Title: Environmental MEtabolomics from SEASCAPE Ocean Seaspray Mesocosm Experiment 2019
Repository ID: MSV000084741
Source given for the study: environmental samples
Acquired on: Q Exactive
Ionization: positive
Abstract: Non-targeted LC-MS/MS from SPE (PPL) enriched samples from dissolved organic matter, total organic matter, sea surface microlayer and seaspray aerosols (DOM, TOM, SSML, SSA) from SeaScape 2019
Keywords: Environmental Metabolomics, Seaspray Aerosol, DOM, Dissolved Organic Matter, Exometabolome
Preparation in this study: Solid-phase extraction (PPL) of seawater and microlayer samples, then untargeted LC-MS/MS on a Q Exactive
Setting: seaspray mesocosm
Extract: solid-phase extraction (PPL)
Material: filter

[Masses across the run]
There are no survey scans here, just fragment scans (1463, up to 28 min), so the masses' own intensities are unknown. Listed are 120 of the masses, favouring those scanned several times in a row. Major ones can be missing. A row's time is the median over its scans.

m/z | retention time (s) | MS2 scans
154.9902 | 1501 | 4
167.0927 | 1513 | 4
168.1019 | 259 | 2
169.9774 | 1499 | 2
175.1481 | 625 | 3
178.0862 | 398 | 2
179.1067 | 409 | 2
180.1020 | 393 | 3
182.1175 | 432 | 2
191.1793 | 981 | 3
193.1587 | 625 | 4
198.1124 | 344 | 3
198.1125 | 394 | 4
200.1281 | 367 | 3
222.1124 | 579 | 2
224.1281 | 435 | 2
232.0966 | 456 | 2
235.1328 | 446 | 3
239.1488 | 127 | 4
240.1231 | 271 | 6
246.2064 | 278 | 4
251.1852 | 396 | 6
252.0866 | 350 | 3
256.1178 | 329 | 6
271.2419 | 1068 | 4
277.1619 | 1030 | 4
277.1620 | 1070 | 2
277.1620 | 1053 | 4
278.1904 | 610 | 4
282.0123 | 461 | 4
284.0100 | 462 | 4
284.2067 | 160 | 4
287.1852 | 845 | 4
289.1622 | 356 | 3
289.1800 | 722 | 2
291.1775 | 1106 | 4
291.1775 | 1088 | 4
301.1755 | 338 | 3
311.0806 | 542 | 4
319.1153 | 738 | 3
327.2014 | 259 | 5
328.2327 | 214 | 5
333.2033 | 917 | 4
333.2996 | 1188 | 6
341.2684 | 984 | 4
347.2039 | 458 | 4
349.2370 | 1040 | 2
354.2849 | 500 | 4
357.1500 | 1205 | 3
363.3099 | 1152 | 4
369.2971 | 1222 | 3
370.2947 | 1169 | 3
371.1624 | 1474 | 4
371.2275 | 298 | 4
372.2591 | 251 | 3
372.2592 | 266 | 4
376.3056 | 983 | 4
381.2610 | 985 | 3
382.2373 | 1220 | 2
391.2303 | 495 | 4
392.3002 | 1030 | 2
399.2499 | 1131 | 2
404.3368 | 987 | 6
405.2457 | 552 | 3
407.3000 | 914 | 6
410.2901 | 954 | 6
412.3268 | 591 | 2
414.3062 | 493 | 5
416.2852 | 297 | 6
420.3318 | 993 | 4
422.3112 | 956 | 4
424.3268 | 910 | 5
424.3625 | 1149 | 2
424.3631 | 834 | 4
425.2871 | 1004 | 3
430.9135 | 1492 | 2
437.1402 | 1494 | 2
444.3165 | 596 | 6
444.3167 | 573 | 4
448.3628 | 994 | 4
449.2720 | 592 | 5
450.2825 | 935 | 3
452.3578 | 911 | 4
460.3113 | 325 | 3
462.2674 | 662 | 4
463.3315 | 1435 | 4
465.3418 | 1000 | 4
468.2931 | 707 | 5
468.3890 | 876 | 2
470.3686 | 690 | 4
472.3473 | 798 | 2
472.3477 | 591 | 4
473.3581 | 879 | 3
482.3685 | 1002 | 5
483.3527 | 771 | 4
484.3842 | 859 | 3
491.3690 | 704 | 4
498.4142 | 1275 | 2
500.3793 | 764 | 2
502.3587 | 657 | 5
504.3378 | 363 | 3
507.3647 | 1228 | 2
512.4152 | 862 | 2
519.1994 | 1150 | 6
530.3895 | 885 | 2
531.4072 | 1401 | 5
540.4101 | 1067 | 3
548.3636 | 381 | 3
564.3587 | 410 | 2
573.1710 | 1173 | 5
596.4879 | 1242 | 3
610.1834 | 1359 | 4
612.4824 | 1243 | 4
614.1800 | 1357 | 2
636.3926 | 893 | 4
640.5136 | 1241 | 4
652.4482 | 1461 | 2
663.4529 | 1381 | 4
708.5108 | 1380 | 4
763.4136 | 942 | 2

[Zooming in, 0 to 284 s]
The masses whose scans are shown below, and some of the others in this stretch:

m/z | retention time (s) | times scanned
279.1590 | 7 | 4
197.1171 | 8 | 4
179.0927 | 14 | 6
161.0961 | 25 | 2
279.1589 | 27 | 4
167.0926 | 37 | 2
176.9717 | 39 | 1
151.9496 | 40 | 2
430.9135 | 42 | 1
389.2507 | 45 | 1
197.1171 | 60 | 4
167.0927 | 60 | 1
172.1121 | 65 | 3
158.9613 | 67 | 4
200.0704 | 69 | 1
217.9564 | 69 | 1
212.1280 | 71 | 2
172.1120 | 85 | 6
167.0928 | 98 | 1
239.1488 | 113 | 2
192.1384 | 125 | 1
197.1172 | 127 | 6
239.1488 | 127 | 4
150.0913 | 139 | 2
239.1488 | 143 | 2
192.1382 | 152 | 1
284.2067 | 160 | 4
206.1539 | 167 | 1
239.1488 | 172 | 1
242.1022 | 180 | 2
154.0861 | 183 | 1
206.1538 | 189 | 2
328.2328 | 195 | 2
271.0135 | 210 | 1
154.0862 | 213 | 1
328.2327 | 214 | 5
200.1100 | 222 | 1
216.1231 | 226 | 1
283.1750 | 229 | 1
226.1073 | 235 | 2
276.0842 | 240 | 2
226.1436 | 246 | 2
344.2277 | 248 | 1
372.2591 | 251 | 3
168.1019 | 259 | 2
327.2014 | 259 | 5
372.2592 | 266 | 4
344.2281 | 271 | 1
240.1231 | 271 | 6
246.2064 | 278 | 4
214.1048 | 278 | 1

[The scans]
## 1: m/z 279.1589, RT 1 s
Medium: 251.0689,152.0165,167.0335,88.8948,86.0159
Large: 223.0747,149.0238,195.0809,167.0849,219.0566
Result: Composition C16H23O4+; not identified further. Class: Benzene and substituted derivatives.
Fragment ions:
- 149.0238 C8H5O3+
- 167.0335 C8H7O4+
- 167.0849 C13H11+
- 195.0809 C14H11O+

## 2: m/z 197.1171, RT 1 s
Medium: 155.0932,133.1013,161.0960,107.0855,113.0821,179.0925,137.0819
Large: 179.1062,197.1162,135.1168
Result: Tentative: Loliolide (C11H16O3, [M+H]+), C1(C)(C)CC(O)CC2(C)OC(=O)C=C12, or a close isomer. Belongs to Organoheterocyclic compounds > Benzofurans.
Fragment ions:
- 107.0855 C8H11+ loss of C3H6O3
- 133.1013 C10H13+ loss of CH2O2 + H2O
- 135.1168 C10H15+ loss of CH2O3
- 161.0960 C11H13O+ loss of 2 H2O
- 179.1062 C11H15O2+ loss of H2O
- 197.1162 C11H17O3+ (precursor)

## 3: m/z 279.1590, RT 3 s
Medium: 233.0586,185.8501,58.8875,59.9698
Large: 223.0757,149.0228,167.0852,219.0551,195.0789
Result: Composition C16H23O4+; not identified further. A better scan would help confirm this.

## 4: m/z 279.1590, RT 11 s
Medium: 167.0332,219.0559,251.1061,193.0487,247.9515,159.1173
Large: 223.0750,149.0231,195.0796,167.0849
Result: Composition C16H23O4+; not identified further.

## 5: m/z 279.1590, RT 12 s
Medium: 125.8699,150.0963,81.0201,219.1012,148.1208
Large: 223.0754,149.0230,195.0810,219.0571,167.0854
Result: Ion formula probably C16H23O4+. A better scan would help confirm this.

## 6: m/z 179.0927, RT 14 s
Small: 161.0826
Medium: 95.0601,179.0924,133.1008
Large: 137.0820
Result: Composition C8H11N4O+; not identified further.
Fragment ions:
- 95.0601 C5H7N2+ loss of C3H4N2O
- 137.0820 C6H9N4+ loss of C2H2O
- 179.0924 C8H11N4O+ (precursor)

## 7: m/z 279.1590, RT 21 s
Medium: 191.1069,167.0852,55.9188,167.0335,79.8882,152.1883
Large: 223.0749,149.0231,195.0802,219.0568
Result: Composition C16H23O4+; not identified further. Class: Benzene and substituted derivatives.
Fragment ions:
- 149.0231 C8H5O3+
- 167.0335 C8H7O4+
- 167.0852 C13H11+
- 191.1069 C12H15O2+ loss of C4H8O2
- 195.0802 C14H11O+

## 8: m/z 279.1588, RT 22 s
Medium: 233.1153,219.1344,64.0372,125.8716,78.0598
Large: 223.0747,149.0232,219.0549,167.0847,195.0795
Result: Composition C16H23O4+; not identified further. A better scan would help confirm this.

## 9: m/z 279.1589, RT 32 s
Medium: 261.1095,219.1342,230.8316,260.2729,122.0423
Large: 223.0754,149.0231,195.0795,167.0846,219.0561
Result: Composition C16H23O4+; not identified further.

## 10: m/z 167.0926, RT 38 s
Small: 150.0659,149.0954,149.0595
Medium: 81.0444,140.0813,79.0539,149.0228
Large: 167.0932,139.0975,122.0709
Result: Composition C7H11N4O+; not identified further. Class: Diazines.
Fragment ions:
- 81.0444 C4H5N2+ loss of C3H6N2O
- 122.0709 C6H8N3+ loss of CH3NO
- 139.0975 C6H11N4+ loss of CO
- 140.0813 C6H10N3O+ loss of HCN
- 150.0659 C7H8N3O+ loss of NH3
- 167.0932 C7H11N4O+ (precursor)

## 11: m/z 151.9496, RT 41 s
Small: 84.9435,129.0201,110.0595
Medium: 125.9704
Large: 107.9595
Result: Reads as inorganic or metal-containing ion.

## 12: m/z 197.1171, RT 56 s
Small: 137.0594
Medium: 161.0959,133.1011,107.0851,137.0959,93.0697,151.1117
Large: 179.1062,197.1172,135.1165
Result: [M+H]+ of Loliolide (C11H16O3); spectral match. C1(=O)C=C2C(C)(C)CC(O)CC2(C)O1. Class: Organoheterocyclic compounds / Benzofurans.
Fragment ions:
- 93.0697 C7H9+
- 107.0851 C8H11+ loss of C3H6O3
- 133.1011 C10H13+ loss of CH2O2 + H2O
- 135.1165 C10H15+ loss of CH2O3
- 137.0594 C8H9O2+ loss of C3H8O
- 137.0959 C9H13O+ loss of C2H4O2
- 151.1117 C10H15O+ loss of CH2O2
- 161.0959 C11H13O+ loss of 2 H2O
- 179.1062 C11H15O2+ loss of H2O
- 197.1172 C11H17O3+ (precursor)

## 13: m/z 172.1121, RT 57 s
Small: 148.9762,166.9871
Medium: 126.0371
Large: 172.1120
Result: Ion formula probably C12H14N+. A better scan would help confirm this.

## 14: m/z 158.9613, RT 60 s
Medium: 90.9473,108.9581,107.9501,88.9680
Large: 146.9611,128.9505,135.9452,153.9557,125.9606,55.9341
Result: Reads as salt cluster ion.

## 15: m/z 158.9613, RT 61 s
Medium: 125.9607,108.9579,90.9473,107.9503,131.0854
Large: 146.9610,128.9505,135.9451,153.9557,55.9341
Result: Reads as salt cluster ion.

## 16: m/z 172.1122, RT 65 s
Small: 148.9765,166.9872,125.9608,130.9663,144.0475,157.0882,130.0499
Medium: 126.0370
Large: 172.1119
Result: Ion formula probably C12H14N+. A better scan would help confirm this.

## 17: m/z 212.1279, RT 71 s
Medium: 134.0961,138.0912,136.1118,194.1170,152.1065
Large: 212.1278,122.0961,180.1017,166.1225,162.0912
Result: C11H18NO3+; most likely C11H17NO3 as [M+H]+. No structure assigned.
Fragment ions:
- 122.0961 C8H12N+ loss of C3H6O3
- 134.0961 C9H12N+ loss of C2H6O3
- 136.1118 C9H14N+ loss of C2H4O3
- 138.0912 C8H12NO+ loss of C3H6O2
- 152.1065 C9H14NO+ loss of C2H4O2
- 162.0912 C10H12NO+
- 166.1225 C10H16NO+ loss of CH2O2
- 180.1017 C10H14NO2+ loss of CH4O
- 194.1170 C11H16NO2+ loss of H2O
- 212.1278 C11H18NO3+ (precursor)

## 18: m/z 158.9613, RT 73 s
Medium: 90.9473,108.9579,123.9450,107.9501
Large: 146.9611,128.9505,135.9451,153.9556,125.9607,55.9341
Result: Reads as inorganic or metal-containing ion.

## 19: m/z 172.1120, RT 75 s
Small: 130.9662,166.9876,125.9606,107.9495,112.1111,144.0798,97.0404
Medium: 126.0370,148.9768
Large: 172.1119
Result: Ion formula probably C12H14N+. A better scan would help confirm this.

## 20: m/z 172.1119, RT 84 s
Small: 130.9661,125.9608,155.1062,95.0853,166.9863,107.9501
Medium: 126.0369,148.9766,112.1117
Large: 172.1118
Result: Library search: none. No formula scored well.

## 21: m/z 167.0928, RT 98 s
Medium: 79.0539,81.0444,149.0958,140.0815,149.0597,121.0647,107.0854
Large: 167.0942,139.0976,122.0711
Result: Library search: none. Ranked ion formulas (unconfirmed): C7H11N4O+ 0.70. Assuming C7H11N4O+: fragments: 140.0815 C6H10N3O+, 139.0976 C6H11N4+, 122.0711 C6H8N3+, 81.0444 C4H5N2+. Neutral losses: HCN to 140.0815, CO to 139.0976, CH3NO to 122.0711.

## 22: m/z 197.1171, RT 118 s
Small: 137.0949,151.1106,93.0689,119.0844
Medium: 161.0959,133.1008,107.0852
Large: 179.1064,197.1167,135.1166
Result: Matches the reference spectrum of Loliolide. Formula C11H16O3, ion [M+H]+, structure CC1(C)CC(O)CC2(C)OC(=O)C=C12. Class: Organoheterocyclic compounds > Benzofurans.
Fragment ions:
- 93.0689 C7H9+
- 107.0852 C8H11+ loss of C3H6O3
- 119.0844 C9H11+ loss of C2H6O3
- 133.1008 C10H13+ loss of CH2O2 + H2O
- 135.1166 C10H15+ loss of CH2O3
- 137.0949 C9H13O+ loss of C2H4O2
- 151.1106 C10H15O+ loss of CH2O2
- 161.0959 C11H13O+ loss of 2 H2O
- 179.1064 C11H15O2+ loss of H2O
- 197.1167 C11H17O3+ (precursor)

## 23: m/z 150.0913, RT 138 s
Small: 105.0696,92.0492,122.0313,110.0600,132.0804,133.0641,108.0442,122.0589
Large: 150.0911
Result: Composition C9H12NO+; not identified further.
Fragment ions:
- 92.0492 C6H6N+ loss of C3H6O
- 105.0696 C8H9+ loss of CH3NO
- 108.0442 C6H6NO+ loss of C3H6
- 110.0600 C6H8NO+ loss of C3H4
- 122.0589 C7H8NO+ loss of C2H4
- 132.0804 C9H10N+ loss of H2O
- 133.0641 C9H9O+ loss of NH3
- 150.0911 C9H12NO+ (precursor)

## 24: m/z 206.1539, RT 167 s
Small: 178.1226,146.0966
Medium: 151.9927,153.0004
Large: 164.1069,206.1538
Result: Composition C13H20NO+; not identified further.
Fragment ions:
- 164.1069 C10H14NO+ loss of C3H6
- 206.1538 C13H20NO+ (precursor)

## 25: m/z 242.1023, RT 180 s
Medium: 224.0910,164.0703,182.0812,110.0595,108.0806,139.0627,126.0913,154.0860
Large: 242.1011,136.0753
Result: C11H16NO5+; most likely C11H15NO5 as [M+H]+. No structure assigned.
Fragment ions:
- 108.0806 C7H10N+
- 110.0595 C6H8NO+
- 126.0913 C7H12NO+
- 136.0753 C8H10NO+
- 139.0627 C7H9NO2+•
- 154.0860 C8H12NO2+ loss of C3H4O3
- 164.0703 C9H10NO2+ loss of C2H6O3
- 182.0812 C9H12NO3+ loss of C2H4O2
- 224.0910 C11H14NO4+ loss of H2O
- 242.1011 C11H16NO5+ (precursor)

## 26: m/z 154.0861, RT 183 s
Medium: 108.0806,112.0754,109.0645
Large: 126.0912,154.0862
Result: Composition C8H12NO2+; not identified further.
Fragment ions:
- 108.0806 C7H10N+ loss of CH2O2
- 109.0645 C7H9O+ loss of CH3NO
- 112.0754 C6H10NO+ loss of C2H2O
- 126.0912 C7H12NO+ loss of CO
- 154.0862 C8H12NO2+ (precursor)

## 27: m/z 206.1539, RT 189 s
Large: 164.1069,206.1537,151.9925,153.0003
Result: Composition C13H20NO+; not identified further.
Fragment ions:
- 164.1069 C10H14NO+ loss of C3H6
- 206.1537 C13H20NO+ (precursor)

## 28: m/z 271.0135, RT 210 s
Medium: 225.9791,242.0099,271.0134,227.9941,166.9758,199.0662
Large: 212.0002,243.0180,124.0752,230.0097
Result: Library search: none. No formula scored well. Neutral losses: CO to 243.0180.

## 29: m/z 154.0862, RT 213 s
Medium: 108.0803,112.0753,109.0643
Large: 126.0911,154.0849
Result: Composition C8H12NO2+; not identified further.
Fragment ions:
- 108.0803 C7H10N+ loss of CH2O2
- 109.0643 C7H9O+ loss of CH3NO
- 112.0753 C6H10NO+ loss of C2H2O
- 126.0911 C7H12NO+ loss of CO
- 154.0849 C8H12NO2+ (precursor)

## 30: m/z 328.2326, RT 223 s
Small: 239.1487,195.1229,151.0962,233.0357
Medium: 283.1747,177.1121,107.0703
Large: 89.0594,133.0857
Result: C14H34NO7+; most likely C14H30O7 as [M+NH4]+. No structure assigned. Class: Organooxygen compounds.
Fragment ions:
- 89.0594 C4H9O2+
- 107.0703 C4H11O3+
- 133.0857 C6H13O3+
- 177.1121 C8H17O4+
- 239.1487 C10H23O6+ loss of C4H11NO
- 283.1747 C12H27O7+ loss of C2H7N
Ranked candidates for C14H30O7 [M+NH4]+:
- CCOCCOCCOCCOCCOCCOCCO: 48%
- CCC(O)COCCOCCOCCOCCOCCO: 3%
- none of these: 49%

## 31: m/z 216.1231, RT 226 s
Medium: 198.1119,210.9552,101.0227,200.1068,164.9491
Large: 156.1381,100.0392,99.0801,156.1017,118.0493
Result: Composition C10H18NO4+; not identified further.
Fragment ions:
- 99.0801 C6H11O+
- 100.0392 C4H6NO2+
- 101.0227 C4H5O3+
- 118.0493 C4H8NO3+ loss of C6H10O
- 156.1017 C8H14NO2+ loss of C2H4O2
- 198.1119 C10H16NO3+ loss of H2O

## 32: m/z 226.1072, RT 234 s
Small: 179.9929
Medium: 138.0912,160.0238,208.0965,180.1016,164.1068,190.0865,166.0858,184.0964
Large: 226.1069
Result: C11H16NO4+; most likely C11H15NO4 as [M+H]+. No structure assigned.
Fragment ions:
- 138.0912 C8H12NO+ loss of C3H4O3
- 164.1068 C10H14NO+ loss of CH2O3
- 166.0858 C9H12NO2+ loss of C2H4O2
- 180.1016 C10H14NO2+ loss of CH2O2
- 184.0964 C9H14NO3+ loss of C2H2O
- 190.0865 C11H12NO2+ loss of 2 H2O
- 208.0965 C11H14NO3+ loss of H2O
- 226.1069 C11H16NO4+ (precursor)

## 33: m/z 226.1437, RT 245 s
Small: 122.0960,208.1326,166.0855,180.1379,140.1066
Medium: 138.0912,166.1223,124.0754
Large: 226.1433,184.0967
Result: C12H20NO3+; most likely C12H19NO3 as [M+H]+. No structure assigned.
Fragment ions:
- 122.0960 C8H12N+
- 124.0754 C7H10NO+
- 138.0912 C8H12NO+ loss of C4H8O2
- 140.1066 C8H14NO+ loss of C4H6O2
- 166.0855 C9H12NO2+ loss of C3H8O
- 166.1223 C10H16NO+ loss of C2H4O2
- 180.1379 C11H18NO+ loss of CH2O2
- 184.0967 C9H14NO3+ loss of C3H6
- 208.1326 C12H18NO2+ loss of H2O
- 226.1433 C12H20NO3+ (precursor)

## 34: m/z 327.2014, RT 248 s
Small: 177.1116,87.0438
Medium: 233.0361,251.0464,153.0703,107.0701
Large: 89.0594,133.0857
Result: heptaethylene glycol, OCCOCCOCCOCCOCCOCCOCCO; C14H30O8, [M+H]+. No standard was run. Class: Organooxygen compounds.
Fragment ions:
- 89.0594 C4H9O2+ (*CCOCCO)
- 107.0701 C4H11O3+ (*OCCOCCO)
- 133.0857 C6H13O3+ (*CCOCCOCCO)
- 153.0703 C12H9+
Ranked candidates for C14H30O8 [M+H]+:
- heptaethylene glycol, OCCOCCOCCOCCOCCOCCOCCO: 92%
- none of these: 8%

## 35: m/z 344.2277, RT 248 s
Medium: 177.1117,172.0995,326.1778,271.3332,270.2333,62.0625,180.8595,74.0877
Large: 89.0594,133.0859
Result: heptaethylene glycol, OCCOCCOCCOCCOCCOCCOCCO; C14H30O8, [M+NH4]+. No standard was run. Class: Organooxygen compounds.
Fragment ions:
- 89.0594 C4H9O2+ (*CCOCCO)
- 133.0859 C6H13O3+ (*CCOCCOCCO)
- 177.1117 C8H17O4+ (*CCOCCOCCOCCO)
Ranked candidates for C14H30O8 [M+NH4]+:
- heptaethylene glycol, OCCOCCOCCOCCOCCOCCOCCO: 91%
- none of these: 9%

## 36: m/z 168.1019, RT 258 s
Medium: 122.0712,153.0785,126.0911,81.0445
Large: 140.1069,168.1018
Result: Composition C9H14NO2+; not identified further.
Fragment ions:
- 126.0911 C7H12NO+ loss of C2H2O
- 140.1069 C8H14NO+ loss of CO
- 168.1018 C9H14NO2+ (precursor)

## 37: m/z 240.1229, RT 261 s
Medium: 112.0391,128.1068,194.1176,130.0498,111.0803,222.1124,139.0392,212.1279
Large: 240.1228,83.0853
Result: Composition C12H18NO4+; not identified further.
Fragment ions:
- 83.0853 C6H11+
- 111.0803 C7H11O+
- 112.0391 C5H6NO2+
- 128.1068 C7H14NO+
- 130.0498 C5H8NO3+
- 139.0392 C7H7O3+
- 194.1176 C11H16NO2+ loss of CH2O2
- 212.1279 C11H18NO3+ loss of CO
- 222.1124 C12H16NO3+ loss of H2O
- 240.1228 C12H18NO4+ (precursor)

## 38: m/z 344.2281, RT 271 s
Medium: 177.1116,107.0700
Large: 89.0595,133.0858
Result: heptaethylene glycol, OCCOCCOCCOCCOCCOCCOCCO; C14H30O8, [M+NH4]+. No standard was run. Class: Organooxygen compounds.
Fragment ions:
- 89.0595 C4H9O2+ (*CCOCCO)
- 107.0700 C4H11O3+ (*OCCOCCO)
- 133.0858 C6H13O3+ (*CCOCCOCCO)
- 177.1116 C8H17O4+ (*CCOCCOCCOCCO)
Ranked candidates for C14H30O8 [M+NH4]+:
- heptaethylene glycol, OCCOCCOCCOCCOCCOCCOCCO: 94%
- none of these: 6%

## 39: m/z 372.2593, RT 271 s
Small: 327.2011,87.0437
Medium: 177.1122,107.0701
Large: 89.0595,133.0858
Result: C16H38NO8+; most likely C16H34O8 as [M+NH4]+. No structure assigned. Class: Organooxygen compounds.
Fragment ions:
- 89.0595 C4H9O2+
- 107.0701 C4H11O3+
- 133.0858 C6H13O3+
- 177.1122 C8H17O4+
- 327.2011 C14H31O8+ loss of C2H7N

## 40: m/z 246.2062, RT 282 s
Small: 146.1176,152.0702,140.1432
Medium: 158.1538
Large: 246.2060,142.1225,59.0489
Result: Composition C13H28NO3+; not identified further.
Fragment ions:
- 59.0489 C3H7O+
- 142.1225 C8H16NO+
- 146.1176 C7H16NO2+
- 158.1538 C9H20NO+ loss of C4H8O2
- 246.2060 C13H28NO3+ (precursor)

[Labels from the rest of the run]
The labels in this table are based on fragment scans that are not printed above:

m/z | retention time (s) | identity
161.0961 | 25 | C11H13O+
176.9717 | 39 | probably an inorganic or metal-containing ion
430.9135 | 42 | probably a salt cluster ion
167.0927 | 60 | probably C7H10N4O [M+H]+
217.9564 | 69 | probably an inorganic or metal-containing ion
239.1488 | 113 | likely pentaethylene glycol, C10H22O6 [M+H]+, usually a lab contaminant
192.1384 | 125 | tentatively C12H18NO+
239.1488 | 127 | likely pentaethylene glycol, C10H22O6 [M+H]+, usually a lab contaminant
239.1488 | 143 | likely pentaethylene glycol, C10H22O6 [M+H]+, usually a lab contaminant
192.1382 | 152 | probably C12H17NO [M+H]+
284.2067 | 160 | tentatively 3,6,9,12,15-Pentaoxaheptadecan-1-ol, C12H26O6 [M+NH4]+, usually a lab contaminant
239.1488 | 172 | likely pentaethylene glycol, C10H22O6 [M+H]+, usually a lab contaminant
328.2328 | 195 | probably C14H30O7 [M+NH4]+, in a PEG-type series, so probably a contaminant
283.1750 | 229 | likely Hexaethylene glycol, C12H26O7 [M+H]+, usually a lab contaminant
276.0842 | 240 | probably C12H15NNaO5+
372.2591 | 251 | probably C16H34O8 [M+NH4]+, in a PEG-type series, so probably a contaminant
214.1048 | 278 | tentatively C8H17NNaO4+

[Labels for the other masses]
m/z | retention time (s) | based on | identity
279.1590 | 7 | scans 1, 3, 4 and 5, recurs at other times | C16H23O4+ (perhaps background, or a peak's tail)
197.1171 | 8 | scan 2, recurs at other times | tentatively Loliolide or an isomer, C11H16O3 [M+H]+ (perhaps background, or a peak's tail)
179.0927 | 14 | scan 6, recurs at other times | C8H11N4O+ (perhaps background, or a peak's tail)
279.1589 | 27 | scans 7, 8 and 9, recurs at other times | C16H23O4+ (perhaps background, or a peak's tail)
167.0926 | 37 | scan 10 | C7H11N4O+
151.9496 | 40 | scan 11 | probably an inorganic or metal-containing ion
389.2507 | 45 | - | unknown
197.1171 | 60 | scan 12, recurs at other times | putatively Loliolide, C11H16O3 [M+H]+ (perhaps background, or a peak's tail)
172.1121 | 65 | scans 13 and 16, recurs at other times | tentatively C12H14N+ (perhaps background, or a peak's tail)
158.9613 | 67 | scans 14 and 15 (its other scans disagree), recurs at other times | probably a salt cluster ion (perhaps background, or a peak's tail)
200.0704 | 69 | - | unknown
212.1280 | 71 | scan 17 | probably C11H17NO3 [M+H]+
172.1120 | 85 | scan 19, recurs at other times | tentatively C12H14N+ (perhaps background, or a peak's tail)
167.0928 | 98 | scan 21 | unknown
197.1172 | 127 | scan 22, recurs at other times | putatively Loliolide, C11H16O3 [M+H]+ (perhaps background, or a peak's tail)
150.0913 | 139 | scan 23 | C9H12NO+
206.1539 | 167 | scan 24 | C13H20NO+
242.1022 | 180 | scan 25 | probably C11H15NO5 [M+H]+
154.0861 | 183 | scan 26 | C8H12NO2+
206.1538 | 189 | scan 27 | C13H20NO+
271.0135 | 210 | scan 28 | unknown
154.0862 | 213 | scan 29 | C8H12NO2+
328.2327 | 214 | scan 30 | probably C14H30O7 [M+NH4]+, in a PEG-type series, so probably a contaminant
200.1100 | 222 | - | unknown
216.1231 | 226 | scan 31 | C10H18NO4+
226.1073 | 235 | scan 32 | probably C11H15NO4 [M+H]+
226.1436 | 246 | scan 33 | probably C12H19NO3 [M+H]+
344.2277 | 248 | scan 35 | heptaethylene glycol, C14H30O8 [M+NH4]+, usually a lab contaminant
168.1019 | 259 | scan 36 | C9H14NO2+
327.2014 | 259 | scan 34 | heptaethylene glycol, C14H30O8 [M+H]+, usually a lab contaminant
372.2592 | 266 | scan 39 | probably C16H34O8 [M+NH4]+, in a PEG-type series, so probably a contaminant
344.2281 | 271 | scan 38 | heptaethylene glycol, C14H30O8 [M+NH4]+, usually a lab contaminant
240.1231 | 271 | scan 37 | C12H18NO4+
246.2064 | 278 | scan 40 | C13H28NO3+